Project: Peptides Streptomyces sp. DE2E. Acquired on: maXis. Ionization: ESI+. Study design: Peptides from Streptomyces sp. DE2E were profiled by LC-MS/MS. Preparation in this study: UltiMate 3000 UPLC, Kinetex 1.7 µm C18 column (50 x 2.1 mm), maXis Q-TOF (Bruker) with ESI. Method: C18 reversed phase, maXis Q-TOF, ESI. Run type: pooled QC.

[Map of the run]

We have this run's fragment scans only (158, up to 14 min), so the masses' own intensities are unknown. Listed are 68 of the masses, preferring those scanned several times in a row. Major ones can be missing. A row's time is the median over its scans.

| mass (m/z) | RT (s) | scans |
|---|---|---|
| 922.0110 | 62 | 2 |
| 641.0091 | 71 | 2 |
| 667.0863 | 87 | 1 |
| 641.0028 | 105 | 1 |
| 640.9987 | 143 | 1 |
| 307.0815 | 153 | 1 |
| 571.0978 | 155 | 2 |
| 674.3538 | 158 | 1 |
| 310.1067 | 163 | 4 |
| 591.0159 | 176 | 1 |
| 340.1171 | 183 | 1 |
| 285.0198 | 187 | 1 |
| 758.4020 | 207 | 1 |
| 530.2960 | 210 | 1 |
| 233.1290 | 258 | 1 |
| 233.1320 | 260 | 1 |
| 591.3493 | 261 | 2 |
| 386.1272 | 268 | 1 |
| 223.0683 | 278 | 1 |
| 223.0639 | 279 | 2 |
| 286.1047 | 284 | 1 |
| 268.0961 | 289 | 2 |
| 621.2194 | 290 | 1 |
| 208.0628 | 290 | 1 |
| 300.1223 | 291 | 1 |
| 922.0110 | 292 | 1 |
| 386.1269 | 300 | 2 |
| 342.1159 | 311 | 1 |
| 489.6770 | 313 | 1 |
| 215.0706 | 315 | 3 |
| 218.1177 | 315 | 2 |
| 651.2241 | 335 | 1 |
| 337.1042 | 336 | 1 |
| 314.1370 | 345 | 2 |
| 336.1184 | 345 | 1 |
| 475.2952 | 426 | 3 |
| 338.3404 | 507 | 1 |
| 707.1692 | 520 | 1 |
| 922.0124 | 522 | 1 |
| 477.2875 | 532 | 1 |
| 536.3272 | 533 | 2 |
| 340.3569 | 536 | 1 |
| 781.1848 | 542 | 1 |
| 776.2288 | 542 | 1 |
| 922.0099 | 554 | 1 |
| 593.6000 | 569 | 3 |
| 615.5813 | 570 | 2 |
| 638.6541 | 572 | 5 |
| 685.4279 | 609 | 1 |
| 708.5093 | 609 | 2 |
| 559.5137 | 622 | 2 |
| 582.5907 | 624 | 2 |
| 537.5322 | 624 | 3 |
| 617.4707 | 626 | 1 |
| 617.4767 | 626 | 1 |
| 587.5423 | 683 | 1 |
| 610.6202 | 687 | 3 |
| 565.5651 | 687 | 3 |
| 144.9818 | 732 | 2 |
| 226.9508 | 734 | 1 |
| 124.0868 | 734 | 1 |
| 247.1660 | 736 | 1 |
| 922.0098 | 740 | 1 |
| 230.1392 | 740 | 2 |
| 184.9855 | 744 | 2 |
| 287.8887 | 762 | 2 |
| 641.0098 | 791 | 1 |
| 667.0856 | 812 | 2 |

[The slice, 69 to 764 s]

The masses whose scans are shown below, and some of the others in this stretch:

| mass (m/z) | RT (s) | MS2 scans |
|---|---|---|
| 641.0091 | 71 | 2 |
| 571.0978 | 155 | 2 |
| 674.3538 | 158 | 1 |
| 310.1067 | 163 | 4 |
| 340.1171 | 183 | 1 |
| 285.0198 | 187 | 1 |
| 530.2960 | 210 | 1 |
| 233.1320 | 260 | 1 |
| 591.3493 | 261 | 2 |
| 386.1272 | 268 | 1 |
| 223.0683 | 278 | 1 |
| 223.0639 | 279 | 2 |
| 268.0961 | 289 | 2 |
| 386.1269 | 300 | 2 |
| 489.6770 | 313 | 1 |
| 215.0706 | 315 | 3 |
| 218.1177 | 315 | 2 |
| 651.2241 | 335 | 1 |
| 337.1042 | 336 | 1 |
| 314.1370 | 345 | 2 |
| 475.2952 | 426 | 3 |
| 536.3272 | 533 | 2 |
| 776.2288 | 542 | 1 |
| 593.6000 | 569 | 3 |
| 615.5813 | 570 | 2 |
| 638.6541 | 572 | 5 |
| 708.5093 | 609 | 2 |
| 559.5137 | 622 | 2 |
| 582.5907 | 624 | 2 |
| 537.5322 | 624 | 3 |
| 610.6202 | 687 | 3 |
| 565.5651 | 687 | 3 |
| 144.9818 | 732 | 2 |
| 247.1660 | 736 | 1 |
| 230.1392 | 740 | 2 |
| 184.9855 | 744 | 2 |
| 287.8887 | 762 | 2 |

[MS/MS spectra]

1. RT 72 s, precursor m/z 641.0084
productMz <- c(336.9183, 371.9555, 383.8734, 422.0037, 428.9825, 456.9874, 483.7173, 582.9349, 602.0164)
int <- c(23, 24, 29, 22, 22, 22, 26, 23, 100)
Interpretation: Reads as inorganic or metal-containing ion. Confidence 0.65.

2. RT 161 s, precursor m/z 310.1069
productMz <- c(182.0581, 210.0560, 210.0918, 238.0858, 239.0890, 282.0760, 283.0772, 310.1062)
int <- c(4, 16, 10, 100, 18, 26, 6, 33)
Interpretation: Ion formula probably C18H16NO4+. Confidence 0.58.
Peaks:
310.1062 precursor
282.0760 C16H12NO4+
238.0858 C15H12NO2+
210.0918 C14H12NO+

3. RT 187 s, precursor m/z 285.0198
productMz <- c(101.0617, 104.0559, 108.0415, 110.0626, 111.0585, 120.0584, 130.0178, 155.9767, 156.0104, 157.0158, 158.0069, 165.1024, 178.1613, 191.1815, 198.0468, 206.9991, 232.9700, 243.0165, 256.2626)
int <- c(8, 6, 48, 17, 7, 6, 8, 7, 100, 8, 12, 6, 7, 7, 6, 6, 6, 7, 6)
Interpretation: Sulfaclozine, Nc1ccc(S(=O)(=O)Nc2cncc(Cl)n2)cc1 or a close isomer (C10H9ClN4O2S, [M+H]+). Confidence 0.93.
Peaks:
206.9991 C6H8ClN2O2S+
Ranked candidates for C10H9ClN4O2S [M+H]+:
Sulfaclozine, Nc1ccc(S(=O)(=O)Nc2cncc(Cl)n2)cc1: 43%
Sulfachloropyridazine, Nc1ccc(S(=O)(=O)Nc2ccc(Cl)nn2)cc1: 27%
other: 30%

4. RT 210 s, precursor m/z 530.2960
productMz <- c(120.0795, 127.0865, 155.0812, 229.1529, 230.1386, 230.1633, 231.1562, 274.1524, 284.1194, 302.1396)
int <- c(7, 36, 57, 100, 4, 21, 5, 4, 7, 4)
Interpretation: Likely formula C27H39N5O6 ([M+H]+, ion C27H40N5O6+). Confidence 0.93.
Peaks:
302.1396 C17H20NO4+
230.1386 C11H20NO4+
155.0812 C7H11N2O2+
127.0865 C6H11N2O+
Ranked candidates for C27H39N5O6 [M+H]+:
CCC(C)C(NC(=O)C1CCCN1C(=O)C(Cc1ccccc1)NC(=O)C1CCCN1C(=O)CN)C(=O)O: 49%
CC(C)CC(NC(=O)C1CCCN1C(=O)C(Cc1ccccc1)NC(=O)C1CCCN1C(=O)CN)C(=O)O: 21%
other: 30%

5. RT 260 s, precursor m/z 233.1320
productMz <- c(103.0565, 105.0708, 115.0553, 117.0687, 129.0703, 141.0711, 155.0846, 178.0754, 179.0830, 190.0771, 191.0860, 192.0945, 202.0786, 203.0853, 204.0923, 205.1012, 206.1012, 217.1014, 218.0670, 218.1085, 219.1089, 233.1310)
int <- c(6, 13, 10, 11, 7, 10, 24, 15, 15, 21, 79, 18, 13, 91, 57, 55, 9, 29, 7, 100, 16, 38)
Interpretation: Ion formula C18H17+; adduct and structure open. Confidence 1.00.
Peaks:
233.1310 precursor
218.1085 C17H14+•
217.1014 C17H13+
205.1012 C16H13+
203.0853 C16H11+
191.0860 C15H11+
190.0771 C15H10+•
155.0846 C12H11+
129.0703 C10H9+
105.0708 C8H9+

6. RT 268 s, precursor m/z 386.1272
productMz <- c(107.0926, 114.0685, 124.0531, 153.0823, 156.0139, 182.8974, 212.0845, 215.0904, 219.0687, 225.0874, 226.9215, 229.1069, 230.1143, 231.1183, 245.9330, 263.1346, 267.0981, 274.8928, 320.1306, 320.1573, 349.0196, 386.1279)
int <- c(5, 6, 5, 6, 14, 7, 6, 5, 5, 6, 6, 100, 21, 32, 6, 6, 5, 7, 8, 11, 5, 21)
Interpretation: Likely formula C18H19N5O3S ([M+H]+, ion C18H20N5O3S+).

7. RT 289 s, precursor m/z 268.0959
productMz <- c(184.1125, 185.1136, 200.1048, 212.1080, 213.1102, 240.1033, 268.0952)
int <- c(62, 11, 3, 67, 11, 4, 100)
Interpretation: Ion formula C16H14NO3+; adduct and structure open.

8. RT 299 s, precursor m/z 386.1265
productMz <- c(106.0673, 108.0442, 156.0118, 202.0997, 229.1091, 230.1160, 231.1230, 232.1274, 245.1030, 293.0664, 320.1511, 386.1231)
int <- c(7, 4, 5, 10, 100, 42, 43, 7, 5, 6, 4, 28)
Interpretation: Likely formula C18H19N5O3S ([M+H]+, ion C18H20N5O3S+). Confidence 0.96. Class: Benzene and substituted derivatives.
Peaks:
320.1511 C18H18N5O+
293.0664 C15H9N4O3+
245.1030 C12H13N4O2+
230.1160 C12H14N4O+•
229.1091 C12H13N4O+
156.0118 C6H6NO2S+
108.0442 C6H6NO+
Ranked candidates for C18H19N5O3S [M+H]+:
Nc1ccc(S(=O)(=O)Nc2nc3ccccc3nc2N2CCOCC2)cc1: 11%
other: 89%

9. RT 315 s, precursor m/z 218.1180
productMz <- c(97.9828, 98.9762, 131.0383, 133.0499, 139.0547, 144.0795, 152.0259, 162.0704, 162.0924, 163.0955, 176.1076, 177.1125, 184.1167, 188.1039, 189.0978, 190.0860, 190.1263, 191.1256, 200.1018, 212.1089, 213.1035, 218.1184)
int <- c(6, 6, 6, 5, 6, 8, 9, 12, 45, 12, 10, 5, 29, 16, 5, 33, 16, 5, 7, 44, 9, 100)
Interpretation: Ion formula probably C13H16NO2+.

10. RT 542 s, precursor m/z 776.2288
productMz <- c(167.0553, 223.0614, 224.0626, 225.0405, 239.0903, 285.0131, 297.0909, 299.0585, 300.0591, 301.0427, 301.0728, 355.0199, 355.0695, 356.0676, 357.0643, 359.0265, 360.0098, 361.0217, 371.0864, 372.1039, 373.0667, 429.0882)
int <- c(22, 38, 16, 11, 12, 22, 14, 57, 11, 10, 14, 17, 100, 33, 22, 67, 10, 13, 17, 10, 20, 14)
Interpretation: Reads as siloxane background ion. A better scan would help confirm this. Confidence 0.93.

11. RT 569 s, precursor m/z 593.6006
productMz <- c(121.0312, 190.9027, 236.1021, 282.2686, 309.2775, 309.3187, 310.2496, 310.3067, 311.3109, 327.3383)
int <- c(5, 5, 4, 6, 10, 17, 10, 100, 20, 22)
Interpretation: Ion formula probably C38H77N2O2+. Much of the strong signal is not assigned to this ion.

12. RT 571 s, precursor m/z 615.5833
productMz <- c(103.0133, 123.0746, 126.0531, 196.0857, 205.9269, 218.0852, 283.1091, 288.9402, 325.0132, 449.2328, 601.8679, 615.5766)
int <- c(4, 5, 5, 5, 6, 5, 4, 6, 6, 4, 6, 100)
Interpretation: Ion formula C38H76N2NaO2+; adduct and structure open. Another ion of the same compound would help confirm this.

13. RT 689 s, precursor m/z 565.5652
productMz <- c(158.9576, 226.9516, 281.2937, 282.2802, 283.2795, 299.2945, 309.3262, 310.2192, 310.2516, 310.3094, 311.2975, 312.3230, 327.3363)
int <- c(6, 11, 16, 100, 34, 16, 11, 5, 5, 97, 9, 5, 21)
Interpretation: Ion formula C36H73N2O2+; adduct and structure open.

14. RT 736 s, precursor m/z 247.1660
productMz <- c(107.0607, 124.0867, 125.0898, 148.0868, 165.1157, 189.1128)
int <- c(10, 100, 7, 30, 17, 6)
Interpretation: Ion formula probably C12H19N6+. Confidence 0.74.
Peaks:
189.1128 C10H13N4+
148.0868 C8H10N3+
124.0867 C6H10N3+
107.0607 C6H7N2+

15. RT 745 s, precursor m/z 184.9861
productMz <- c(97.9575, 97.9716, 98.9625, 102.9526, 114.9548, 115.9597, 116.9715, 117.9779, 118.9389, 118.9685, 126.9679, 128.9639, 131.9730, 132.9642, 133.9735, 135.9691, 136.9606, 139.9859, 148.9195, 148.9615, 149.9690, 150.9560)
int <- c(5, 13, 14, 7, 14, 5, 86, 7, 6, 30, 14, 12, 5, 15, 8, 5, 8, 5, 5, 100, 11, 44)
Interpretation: Reads as inorganic or metal-containing ion. Confidence 0.80.

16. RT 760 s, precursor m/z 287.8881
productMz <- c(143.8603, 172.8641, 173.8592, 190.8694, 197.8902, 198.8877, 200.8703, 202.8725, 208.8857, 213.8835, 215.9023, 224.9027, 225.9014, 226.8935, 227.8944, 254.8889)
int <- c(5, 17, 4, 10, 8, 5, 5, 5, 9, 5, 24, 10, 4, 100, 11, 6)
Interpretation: Reads as inorganic or metal-containing ion. Confidence 0.80.

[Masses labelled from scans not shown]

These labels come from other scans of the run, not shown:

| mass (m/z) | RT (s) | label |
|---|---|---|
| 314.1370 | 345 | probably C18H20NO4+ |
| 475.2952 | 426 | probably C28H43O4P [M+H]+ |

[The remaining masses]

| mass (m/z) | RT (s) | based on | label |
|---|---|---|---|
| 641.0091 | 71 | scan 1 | probably an inorganic or metal-containing ion |
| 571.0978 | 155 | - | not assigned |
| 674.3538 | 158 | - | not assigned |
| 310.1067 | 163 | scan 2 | tentatively C18H16NO4+ |
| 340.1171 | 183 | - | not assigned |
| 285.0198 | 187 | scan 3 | Sulfaclozine or an isomer, C10H9ClN4O2S [M+H]+, often an added standard |
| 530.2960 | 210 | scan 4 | probably C27H39N5O6 [M+H]+ |
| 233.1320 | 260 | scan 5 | C18H17+ |
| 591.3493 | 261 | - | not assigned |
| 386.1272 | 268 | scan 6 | probably C18H19N5O3S [M+H]+ |
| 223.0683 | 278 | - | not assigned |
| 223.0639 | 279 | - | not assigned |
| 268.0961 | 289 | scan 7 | probably C16H14NO3+ |
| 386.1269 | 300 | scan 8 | probably C18H19N5O3S [M+H]+ |
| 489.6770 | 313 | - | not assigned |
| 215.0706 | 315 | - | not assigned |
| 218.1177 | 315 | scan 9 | tentatively C13H16NO2+ |
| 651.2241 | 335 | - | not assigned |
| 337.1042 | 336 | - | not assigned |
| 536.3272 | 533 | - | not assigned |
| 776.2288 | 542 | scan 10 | probably a siloxane background ion |
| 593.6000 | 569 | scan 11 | tentatively C38H77N2O2+ (the spectrum may be mixed) |
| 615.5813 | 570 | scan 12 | probably C38H76N2NaO2+ |
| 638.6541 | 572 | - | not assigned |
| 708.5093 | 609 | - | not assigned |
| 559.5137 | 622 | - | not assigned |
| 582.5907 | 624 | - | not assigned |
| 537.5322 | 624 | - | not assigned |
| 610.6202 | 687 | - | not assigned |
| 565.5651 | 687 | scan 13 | probably C36H73N2O2+ |
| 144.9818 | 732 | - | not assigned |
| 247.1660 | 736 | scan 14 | tentatively C12H19N6+ |
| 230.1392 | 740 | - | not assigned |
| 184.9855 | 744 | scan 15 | probably an inorganic or metal-containing ion |
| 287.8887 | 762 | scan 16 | probably an inorganic or metal-containing ion |